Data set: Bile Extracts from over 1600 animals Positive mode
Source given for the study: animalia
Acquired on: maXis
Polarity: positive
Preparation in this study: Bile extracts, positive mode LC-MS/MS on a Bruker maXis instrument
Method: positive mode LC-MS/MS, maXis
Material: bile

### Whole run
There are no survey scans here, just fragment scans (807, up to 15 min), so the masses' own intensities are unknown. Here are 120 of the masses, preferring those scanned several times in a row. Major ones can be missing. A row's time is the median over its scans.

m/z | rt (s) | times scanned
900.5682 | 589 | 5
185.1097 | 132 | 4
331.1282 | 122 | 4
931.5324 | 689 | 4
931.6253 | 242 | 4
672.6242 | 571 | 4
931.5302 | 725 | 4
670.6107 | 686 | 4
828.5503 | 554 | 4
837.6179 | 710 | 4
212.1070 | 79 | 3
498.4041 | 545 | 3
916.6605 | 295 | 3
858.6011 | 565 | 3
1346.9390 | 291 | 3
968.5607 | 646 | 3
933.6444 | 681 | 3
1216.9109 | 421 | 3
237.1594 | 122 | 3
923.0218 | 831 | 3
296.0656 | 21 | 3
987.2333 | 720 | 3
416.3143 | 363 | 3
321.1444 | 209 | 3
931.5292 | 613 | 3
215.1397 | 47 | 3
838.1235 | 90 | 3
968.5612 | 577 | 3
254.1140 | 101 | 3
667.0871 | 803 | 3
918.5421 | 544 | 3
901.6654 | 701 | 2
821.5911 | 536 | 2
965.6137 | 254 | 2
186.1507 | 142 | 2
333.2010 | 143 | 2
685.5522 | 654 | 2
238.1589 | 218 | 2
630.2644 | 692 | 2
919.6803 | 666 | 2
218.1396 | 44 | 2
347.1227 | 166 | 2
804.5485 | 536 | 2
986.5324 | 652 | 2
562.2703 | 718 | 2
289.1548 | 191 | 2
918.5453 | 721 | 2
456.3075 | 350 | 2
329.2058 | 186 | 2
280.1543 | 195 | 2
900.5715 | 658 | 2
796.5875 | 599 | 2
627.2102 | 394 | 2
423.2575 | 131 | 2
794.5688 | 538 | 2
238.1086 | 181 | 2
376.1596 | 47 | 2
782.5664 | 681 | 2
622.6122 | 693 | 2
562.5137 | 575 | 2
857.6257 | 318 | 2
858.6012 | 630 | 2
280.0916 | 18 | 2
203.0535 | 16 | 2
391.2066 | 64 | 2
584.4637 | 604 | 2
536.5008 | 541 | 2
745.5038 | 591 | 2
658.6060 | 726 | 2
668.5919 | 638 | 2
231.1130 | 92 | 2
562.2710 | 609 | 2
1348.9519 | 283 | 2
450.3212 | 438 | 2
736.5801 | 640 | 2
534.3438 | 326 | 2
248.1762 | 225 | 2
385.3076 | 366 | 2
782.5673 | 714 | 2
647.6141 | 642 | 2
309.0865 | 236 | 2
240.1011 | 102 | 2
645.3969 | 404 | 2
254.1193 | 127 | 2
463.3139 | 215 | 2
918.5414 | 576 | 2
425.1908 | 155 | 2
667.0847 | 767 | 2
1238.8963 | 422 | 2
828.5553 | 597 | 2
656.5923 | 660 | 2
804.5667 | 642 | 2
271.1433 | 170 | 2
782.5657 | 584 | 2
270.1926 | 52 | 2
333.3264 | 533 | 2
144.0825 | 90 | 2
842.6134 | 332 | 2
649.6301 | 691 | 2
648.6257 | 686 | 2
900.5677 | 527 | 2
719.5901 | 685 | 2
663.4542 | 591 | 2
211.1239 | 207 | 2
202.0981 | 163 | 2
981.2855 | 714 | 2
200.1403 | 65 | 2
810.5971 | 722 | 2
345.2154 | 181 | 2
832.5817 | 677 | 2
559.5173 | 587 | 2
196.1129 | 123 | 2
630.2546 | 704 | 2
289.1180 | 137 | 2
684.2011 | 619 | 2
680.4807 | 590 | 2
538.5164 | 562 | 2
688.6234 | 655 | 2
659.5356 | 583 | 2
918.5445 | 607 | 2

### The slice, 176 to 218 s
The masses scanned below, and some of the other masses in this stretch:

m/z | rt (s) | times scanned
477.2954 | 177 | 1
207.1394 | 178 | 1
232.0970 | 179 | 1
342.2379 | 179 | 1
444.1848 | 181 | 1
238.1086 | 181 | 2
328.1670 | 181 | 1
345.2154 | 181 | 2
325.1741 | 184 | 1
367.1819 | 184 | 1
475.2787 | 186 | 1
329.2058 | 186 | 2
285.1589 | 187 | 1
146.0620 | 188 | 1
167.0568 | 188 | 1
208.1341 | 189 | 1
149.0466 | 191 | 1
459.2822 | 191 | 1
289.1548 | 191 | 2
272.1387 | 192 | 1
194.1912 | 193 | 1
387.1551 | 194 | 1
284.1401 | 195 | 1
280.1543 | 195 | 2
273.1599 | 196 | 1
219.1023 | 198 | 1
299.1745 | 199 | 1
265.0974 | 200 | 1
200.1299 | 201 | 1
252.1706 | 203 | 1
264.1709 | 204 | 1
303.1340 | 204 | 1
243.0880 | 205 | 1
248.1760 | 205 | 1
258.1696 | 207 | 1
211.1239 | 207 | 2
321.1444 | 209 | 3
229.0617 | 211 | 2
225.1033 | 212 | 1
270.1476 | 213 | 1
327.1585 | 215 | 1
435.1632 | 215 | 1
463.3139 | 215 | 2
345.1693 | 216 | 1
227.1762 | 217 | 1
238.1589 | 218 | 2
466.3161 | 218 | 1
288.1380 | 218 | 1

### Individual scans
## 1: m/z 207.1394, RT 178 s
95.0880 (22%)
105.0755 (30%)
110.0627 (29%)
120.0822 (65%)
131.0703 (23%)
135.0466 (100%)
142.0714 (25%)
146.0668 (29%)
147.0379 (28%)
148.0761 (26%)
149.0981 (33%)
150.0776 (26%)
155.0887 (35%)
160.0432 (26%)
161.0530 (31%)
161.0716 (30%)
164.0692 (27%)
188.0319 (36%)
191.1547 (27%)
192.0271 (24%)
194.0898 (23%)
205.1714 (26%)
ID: Unknown.

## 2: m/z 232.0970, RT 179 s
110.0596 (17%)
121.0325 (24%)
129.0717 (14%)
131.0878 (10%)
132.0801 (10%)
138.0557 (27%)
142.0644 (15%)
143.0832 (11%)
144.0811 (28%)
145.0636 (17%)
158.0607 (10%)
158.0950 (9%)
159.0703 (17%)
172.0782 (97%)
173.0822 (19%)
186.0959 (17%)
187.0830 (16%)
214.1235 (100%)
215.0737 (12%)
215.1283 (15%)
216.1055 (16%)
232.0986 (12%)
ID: Tentative composition C13H14NO3+. Some main peaks are unassigned, so the spectrum may be mixed.

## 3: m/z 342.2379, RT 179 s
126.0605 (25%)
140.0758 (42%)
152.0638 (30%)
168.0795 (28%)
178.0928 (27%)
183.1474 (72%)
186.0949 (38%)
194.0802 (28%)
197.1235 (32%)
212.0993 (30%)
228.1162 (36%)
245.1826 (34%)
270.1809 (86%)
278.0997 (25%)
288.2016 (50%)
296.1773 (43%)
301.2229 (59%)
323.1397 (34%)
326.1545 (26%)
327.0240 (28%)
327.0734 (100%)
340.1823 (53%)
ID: Ion formula C17H32N3O4+; adduct and structure open. A better scan would help confirm this. Some main peaks are unassigned, so the spectrum may be mixed.

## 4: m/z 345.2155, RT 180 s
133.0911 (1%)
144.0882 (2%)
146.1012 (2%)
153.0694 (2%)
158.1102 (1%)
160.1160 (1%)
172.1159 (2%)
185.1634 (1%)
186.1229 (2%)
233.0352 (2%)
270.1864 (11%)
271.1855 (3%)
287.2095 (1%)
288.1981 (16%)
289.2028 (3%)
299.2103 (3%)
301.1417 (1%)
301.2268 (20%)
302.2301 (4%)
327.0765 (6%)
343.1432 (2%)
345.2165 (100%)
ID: Tentative composition C20H29N2O3+. Estimated probability 0.66.
Peak assignments:
153.0694 C12H9+
270.1864 C18H24NO+ (loss of C2H5NO2)
288.1981 C18H26NO2+ (loss of C2H3NO)
301.2268 C19H29N2O+ (loss of CO2)
345.2165 C20H29N2O3+ (precursor)

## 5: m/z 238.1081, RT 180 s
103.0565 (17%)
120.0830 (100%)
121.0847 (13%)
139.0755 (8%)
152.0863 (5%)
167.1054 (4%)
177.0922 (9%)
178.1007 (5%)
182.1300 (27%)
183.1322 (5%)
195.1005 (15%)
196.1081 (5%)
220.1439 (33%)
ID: Ion formula C12H16NO4+; adduct and structure open. A better scan would help confirm this. Some main peaks are unassigned, so the spectrum may be mixed.

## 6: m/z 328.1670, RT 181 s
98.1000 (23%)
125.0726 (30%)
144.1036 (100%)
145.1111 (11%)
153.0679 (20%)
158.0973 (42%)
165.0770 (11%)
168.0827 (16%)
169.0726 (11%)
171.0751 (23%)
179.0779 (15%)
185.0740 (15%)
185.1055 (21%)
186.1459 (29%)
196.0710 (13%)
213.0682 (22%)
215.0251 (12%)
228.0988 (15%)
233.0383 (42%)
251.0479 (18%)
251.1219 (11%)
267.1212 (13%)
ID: By mass alone: 158.0973 C11H12N+, 144.1036 C7H14NO2+, 125.0726 C6H9N2O+.

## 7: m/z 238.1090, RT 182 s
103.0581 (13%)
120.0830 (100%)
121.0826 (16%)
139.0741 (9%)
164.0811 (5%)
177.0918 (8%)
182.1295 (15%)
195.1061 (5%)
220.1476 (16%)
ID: Ion formula C12H16NO4+; adduct and structure open. A better scan would help confirm this. Some main peaks are unassigned, so the spectrum may be mixed.

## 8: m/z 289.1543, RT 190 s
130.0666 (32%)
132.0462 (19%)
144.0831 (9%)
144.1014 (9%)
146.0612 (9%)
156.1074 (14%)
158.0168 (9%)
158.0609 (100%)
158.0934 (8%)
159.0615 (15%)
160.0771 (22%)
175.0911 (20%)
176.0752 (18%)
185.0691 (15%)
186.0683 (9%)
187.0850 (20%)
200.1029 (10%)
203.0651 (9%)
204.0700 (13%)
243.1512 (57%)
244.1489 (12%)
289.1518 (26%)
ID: C16H21N2O3+; most likely C16H20N2O3 as [M+H]+. No structure assigned. Estimated probability 0.93. Likely class: Carboxylic acids and derivatives.
Chance of each structure for C16H20N2O3 [M+H]+:
0.18 CC(C)CC1NC(C(=O)O)CC12C(=O)Nc1ccccc12 (in silico)
0.82 none of these
Peak assignments:
130.0666 C9H8N+
132.0462 C8H6NO+
144.1014 C7H14NO2+
146.0612 C9H8NO+
158.0609 C10H8NO+
160.0771 C10H10NO+
243.1512 C15H19N2O+ (loss of CH2O2)

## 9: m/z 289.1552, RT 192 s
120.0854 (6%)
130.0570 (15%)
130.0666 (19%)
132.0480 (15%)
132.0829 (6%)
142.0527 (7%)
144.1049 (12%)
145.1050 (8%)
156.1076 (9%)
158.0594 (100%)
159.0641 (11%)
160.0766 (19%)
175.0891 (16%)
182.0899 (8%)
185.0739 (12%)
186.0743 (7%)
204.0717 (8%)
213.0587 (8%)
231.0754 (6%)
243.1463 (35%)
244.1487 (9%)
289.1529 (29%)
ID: C16H21N2O3+; most likely C16H20N2O3 as [M+H]+. No structure assigned. Estimated probability 0.74. Likely class: Carboxylic acids and derivatives. A better scan would help confirm this.
Peak assignments:
130.0666 C9H8N+
158.0594 C10H8NO+
160.0766 C10H10NO+
289.1529 C16H21N2O3+ (precursor)

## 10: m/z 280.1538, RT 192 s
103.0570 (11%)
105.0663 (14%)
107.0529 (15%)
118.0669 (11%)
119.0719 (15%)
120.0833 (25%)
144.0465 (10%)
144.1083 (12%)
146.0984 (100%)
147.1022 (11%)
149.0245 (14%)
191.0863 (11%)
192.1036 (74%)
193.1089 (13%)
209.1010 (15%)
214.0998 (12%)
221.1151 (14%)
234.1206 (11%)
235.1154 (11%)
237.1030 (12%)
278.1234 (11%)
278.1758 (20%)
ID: Ion formula C15H22NO4+; adduct and structure open. Estimated probability 0.95.
Peak assignments:
118.0669 C8H8N+
119.0719 C5H11O3+
144.0465 C9H6NO+
146.0984 C10H12N+
149.0245 C8H5O3+
191.0863 C15H11+
192.1036 C11H14NO2+ (loss of C4H8O2)

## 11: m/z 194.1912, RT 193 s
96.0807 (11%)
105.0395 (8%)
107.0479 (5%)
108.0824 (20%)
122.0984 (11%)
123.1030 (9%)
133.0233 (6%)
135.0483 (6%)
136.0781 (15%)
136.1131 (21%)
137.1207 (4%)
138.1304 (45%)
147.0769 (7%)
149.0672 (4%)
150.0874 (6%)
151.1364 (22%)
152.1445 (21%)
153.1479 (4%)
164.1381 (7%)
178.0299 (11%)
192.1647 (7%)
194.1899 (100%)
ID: Losses from the precursor: C3H6 to 152.1445, C4H8 to 138.1304. By mass alone: 152.1445 C10H18N+, 136.1131 C9H14N+, 122.0984 C8H12N+, 108.0824 C7H10N+.

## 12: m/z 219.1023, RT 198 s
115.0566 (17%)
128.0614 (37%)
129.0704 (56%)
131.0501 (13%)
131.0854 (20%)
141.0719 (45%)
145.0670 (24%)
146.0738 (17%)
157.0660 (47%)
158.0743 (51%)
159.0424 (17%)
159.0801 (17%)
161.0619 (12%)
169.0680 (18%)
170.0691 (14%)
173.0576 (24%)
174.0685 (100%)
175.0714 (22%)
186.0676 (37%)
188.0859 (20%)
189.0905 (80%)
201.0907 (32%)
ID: Ion formula C13H15O3+; adduct and structure open. Estimated probability 1.00.
Peak assignments:
129.0704 C10H9+ (loss of C3H6O3)
131.0501 C9H7O+ (loss of C4H8O2)
131.0854 C10H11+ (loss of C3H4O3)
141.0719 C11H9+ (loss of C2H6O3)
157.0660 C11H9O+ (loss of C2H6O2)
189.0905 C12H13O2+ (loss of CH2O)
201.0907 C13H13O2+ (loss of H2O)

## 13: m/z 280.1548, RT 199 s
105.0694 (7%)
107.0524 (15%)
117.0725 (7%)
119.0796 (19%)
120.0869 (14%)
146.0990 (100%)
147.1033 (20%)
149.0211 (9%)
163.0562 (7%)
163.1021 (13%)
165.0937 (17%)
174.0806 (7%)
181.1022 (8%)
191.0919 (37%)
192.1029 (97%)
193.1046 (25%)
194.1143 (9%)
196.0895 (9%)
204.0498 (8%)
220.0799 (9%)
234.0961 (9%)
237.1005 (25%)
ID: Tentative composition C15H22NO4+. Some main peaks are unassigned, so the spectrum may be mixed.

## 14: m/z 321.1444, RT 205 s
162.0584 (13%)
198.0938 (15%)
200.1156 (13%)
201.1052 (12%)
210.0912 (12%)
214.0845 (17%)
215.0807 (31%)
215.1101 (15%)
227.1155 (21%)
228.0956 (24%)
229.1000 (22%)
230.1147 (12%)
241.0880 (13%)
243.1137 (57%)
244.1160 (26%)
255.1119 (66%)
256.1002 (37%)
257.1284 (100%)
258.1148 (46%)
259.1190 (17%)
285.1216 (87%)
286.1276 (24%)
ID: C16H21N2O5+; most likely C16H20N2O5 as [M+H]+. No structure assigned. Estimated probability 0.84.
Chance of each structure for C16H20N2O5 [M+H]+:
0.35 Cc1ncc(CO)c(Cc2nc(C)c(O)c(CO)c2CO)c1O
0.10 Cc1ncc(CO)c(C(CO)c2[nH]cc(C)c(=O)c2CO)c1O
0.09 Cc1ncc(CO)c(CO)c1Oc1c(C)ncc(CO)c1CO
0.06 Cc1ncc(Cc2nc(C)c(O)c(CO)c2CO)c(CO)c1O
0.40 none of these
Peak assignments:
198.0938 C13H12NO+
210.0912 C14H12NO+
215.0807 C12H11N2O2+
229.1000 C13H13N2O2+ (loss of C3H8O3)
241.0880 C15H13O3+
243.1137 C14H15N2O2+ (loss of C2H6O3)
256.1002 C15H14NO3+
257.1284 C15H17N2O2+ (loss of CH2O2 + H2O)
258.1148 C15H16NO3+ (loss of CH5NO2)

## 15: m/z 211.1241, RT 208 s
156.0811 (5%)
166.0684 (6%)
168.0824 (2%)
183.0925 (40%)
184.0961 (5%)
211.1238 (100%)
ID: C14H15N2+; most likely C14H14N2 as [M+H]+. No structure assigned. A better scan would help confirm this. Estimated probability 0.71.
Peak assignments:
156.0811 C11H10N+ (loss of C3H5N)
168.0824 C12H10N+ (loss of C2H5N)
183.0925 C12H11N2+ (loss of C2H4)
211.1238 C14H15N2+ (precursor)

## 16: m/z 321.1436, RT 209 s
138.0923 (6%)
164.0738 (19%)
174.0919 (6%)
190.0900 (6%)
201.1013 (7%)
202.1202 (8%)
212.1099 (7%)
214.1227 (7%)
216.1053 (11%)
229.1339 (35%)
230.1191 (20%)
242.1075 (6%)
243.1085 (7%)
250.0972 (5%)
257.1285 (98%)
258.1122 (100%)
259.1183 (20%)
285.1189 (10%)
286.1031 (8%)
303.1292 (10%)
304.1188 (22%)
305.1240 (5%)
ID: Ion formula C16H21N2O5+; adduct and structure open. Estimated probability 1.00.
Peak assignments:
138.0923 C8H12NO+
174.0919 C11H12NO+
214.1227 C14H16NO+
229.1339 C14H17N2O+ (loss of C2H4O4)
230.1191 C14H16NO2+ (loss of C2H5NO3)
257.1285 C15H17N2O2+ (loss of CH2O2 + H2O)
258.1122 C15H16NO3+ (loss of CH5NO2)
304.1188 C16H18NO5+ (loss of NH3)

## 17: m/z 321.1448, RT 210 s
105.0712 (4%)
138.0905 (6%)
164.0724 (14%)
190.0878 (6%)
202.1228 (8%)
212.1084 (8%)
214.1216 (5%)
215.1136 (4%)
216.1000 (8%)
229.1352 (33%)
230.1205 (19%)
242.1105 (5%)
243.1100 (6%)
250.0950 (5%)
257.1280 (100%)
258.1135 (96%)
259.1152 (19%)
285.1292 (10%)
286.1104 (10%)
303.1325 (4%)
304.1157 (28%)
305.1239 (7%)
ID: Ion formula C16H21N2O5+; adduct and structure open. Estimated probability 1.00.
Peak assignments:
105.0712 C8H9+
164.0724 C9H10NO2+
190.0878 C11H12NO2+
202.1228 C13H16NO+
212.1084 C14H14NO+
229.1352 C14H17N2O+ (loss of C2H4O4)
230.1205 C14H16NO2+ (loss of C2H5NO3)
257.1280 C15H17N2O2+ (loss of CH2O2 + H2O)
258.1135 C15H16NO3+ (loss of CH5NO2)
286.1104 C16H16NO4+ (loss of H2O + NH3)

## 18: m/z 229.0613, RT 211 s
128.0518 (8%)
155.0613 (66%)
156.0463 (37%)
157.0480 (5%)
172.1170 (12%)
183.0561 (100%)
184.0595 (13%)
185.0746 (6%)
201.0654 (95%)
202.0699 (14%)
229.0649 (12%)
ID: C12H9N2O3+; most likely C12H8N2O3 as [M+H]+. No structure assigned. Estimated probability 0.98.
Chance of each structure for C12H8N2O3 [M+H]+:
0.03 4-oxo-1,5-dihydropyrido[3,2-b]indole-2-carboxylic acid, O=C(O)c1cc(=O)c2[nH]c3ccccc3c2[nH]1
0.03 5-oxo-2,9-dihydropyrido[3,4-b]indole-3-carboxylic acid, O=C(O)c1cc2c(c[nH]1)[nH]c1cccc(=O)c12
0.03 8-hydroxy-9H-pyrido[3,4-b]indole-3-carboxylic acid, O=C(O)c1cc2c(cn1)[nH]c1c(O)cccc12
0.03 6-Hydroxy-beta-carboline-1-carboxylic acid, O=C(O)c1nccc2c1[nH]c1ccc(O)cc12
0.88 none of these
Peak assignments:
155.0613 C10H7N2+ (loss of C2H2O3)
156.0463 C10H6NO+ (loss of C2H3NO2)
183.0561 C11H7N2O+ (loss of CH2O2)
201.0654 C11H9N2O2+ (loss of CO)

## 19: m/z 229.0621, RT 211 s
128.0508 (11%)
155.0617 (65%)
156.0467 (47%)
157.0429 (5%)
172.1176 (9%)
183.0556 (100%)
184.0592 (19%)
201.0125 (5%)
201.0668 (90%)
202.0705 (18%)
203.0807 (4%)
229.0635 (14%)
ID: C12H9N2O3+; most likely C12H8N2O3 as [M+H]+. No structure assigned. Estimated probability 0.97.
Chance of each structure for C12H8N2O3 [M+H]+:
0.03 4-oxo-1,5-dihydropyrido[3,2-b]indole-2-carboxylic acid, O=C(O)c1cc(=O)c2[nH]c3ccccc3c2[nH]1
0.03 5-oxo-2,9-dihydropyrido[3,4-b]indole-3-carboxylic acid, O=C(O)c1cc2c(c[nH]1)[nH]c1cccc(=O)c12
0.03 8-hydroxy-9H-pyrido[3,4-b]indole-3-carboxylic acid, O=C(O)c1cc2c(cn1)[nH]c1c(O)cccc12
0.03 6-Hydroxy-beta-carboline-1-carboxylic acid, O=C(O)c1nccc2c1[nH]c1ccc(O)cc12
0.88 none of these
Peak assignments:
128.0508 C9H6N+
155.0617 C10H7N2+ (loss of C2H2O3)
183.0556 C11H7N2O+ (loss of CH2O2)
201.0668 C11H9N2O2+ (loss of CO)
229.0635 C12H9N2O3+ (precursor)

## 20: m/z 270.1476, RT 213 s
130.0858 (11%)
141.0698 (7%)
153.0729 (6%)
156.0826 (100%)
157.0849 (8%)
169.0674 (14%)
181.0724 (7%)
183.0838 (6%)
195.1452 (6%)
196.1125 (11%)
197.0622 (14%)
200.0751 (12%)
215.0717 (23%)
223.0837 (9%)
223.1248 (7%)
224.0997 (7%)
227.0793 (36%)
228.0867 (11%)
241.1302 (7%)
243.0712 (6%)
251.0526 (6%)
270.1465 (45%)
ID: Tentative composition C17H20NO2+. Estimated probability 0.57.
Peak assignments:
130.0858 C6H12NO2+
141.0698 C11H9+
156.0826 C11H10N+
196.1125 C14H14N+ (loss of C3H6O2)
197.0622 C13H9O2+ (loss of C4H11N)

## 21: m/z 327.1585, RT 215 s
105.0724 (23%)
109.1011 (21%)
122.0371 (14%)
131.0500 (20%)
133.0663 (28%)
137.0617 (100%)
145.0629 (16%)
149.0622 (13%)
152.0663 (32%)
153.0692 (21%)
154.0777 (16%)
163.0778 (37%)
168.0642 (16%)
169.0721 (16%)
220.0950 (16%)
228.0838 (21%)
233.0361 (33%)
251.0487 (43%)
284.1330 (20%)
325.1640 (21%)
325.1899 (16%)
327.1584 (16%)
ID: Ion formula C20H23O4+; adduct and structure open. Some main peaks are unassigned, so the spectrum may be mixed.

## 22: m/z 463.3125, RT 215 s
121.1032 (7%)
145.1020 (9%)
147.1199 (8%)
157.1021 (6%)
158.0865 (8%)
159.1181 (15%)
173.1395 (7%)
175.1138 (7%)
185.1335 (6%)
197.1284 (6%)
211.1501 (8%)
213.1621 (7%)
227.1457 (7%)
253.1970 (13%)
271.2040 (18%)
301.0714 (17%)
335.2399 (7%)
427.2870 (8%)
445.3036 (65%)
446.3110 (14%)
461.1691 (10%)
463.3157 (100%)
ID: Tentative composition C26H43N2O5+. A better scan would help confirm this.

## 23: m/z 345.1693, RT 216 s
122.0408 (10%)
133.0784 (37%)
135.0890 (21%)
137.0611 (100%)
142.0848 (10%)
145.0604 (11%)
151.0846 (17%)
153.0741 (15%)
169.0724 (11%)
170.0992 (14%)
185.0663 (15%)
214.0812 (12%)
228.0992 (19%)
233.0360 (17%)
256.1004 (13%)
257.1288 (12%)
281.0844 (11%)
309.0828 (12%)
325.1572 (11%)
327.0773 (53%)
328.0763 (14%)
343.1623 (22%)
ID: Ion formula C20H25O5+; adduct and structure open. Another ion of the same compound would help confirm this. Some main peaks are unassigned, so the spectrum may be mixed.

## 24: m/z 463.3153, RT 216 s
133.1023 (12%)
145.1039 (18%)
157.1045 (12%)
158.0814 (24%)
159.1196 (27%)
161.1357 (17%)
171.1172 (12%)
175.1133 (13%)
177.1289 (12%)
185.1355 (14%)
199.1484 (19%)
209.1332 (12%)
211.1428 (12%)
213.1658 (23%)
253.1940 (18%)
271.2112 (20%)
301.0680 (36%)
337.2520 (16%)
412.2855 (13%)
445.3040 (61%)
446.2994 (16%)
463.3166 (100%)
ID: Tentative composition C26H43N2O5+. Estimated probability 0.80.
Peak assignments:
133.1023 C10H13+
158.0814 C7H12NO3+
171.1172 C13H15+
175.1133 C12H15O+
177.1289 C12H17O+
199.1484 C15H19+
209.1332 C16H17+
213.1658 C16H21+
253.1940 C14H25N2O2+
463.3166 C26H43N2O5+ (precursor)

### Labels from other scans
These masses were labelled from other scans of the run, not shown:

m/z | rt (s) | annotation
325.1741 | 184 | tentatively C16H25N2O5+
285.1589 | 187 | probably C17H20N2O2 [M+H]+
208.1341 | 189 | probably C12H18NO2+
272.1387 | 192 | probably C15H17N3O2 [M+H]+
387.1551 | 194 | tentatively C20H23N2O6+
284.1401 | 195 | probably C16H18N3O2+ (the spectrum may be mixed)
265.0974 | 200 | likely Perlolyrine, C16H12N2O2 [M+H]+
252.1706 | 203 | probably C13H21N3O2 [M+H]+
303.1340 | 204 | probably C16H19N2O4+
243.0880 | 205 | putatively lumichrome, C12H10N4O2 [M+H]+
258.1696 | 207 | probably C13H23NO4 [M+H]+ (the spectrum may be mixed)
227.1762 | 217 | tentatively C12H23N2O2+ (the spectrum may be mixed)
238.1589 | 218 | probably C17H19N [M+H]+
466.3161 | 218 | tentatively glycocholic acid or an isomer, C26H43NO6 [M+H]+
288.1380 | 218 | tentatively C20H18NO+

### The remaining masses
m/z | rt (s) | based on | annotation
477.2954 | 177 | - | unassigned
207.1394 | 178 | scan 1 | unassigned
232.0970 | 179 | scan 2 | tentatively C13H14NO3+ (the spectrum may be mixed)
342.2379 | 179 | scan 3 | probably C17H32N3O4+ (the spectrum may be mixed)
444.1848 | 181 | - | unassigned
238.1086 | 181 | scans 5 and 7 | probably C12H16NO4+ (the spectrum may be mixed)
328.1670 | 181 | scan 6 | unassigned
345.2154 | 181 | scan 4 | tentatively C20H29N2O3+
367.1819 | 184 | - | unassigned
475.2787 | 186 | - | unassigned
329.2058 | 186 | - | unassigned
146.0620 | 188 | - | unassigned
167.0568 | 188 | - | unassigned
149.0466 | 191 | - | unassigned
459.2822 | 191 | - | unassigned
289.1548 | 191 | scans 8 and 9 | probably C16H20N2O3 [M+H]+
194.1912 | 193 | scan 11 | unassigned
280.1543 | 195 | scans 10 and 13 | C15H22NO4+
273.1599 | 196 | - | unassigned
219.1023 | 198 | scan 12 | C13H15O3+
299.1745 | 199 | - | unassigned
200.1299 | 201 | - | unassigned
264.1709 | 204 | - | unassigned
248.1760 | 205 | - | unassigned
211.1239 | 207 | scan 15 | probably C14H14N2 [M+H]+
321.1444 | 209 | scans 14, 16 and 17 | probably C16H20N2O5 [M+H]+
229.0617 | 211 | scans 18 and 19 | probably C12H8N2O3 [M+H]+
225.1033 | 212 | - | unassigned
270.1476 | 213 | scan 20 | tentatively C17H20NO2+
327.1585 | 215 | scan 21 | probably C20H23O4+ (the spectrum may be mixed)
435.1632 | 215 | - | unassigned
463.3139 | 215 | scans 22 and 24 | tentatively C26H43N2O5+
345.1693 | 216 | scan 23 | probably C20H25O5+ (the spectrum may be mixed)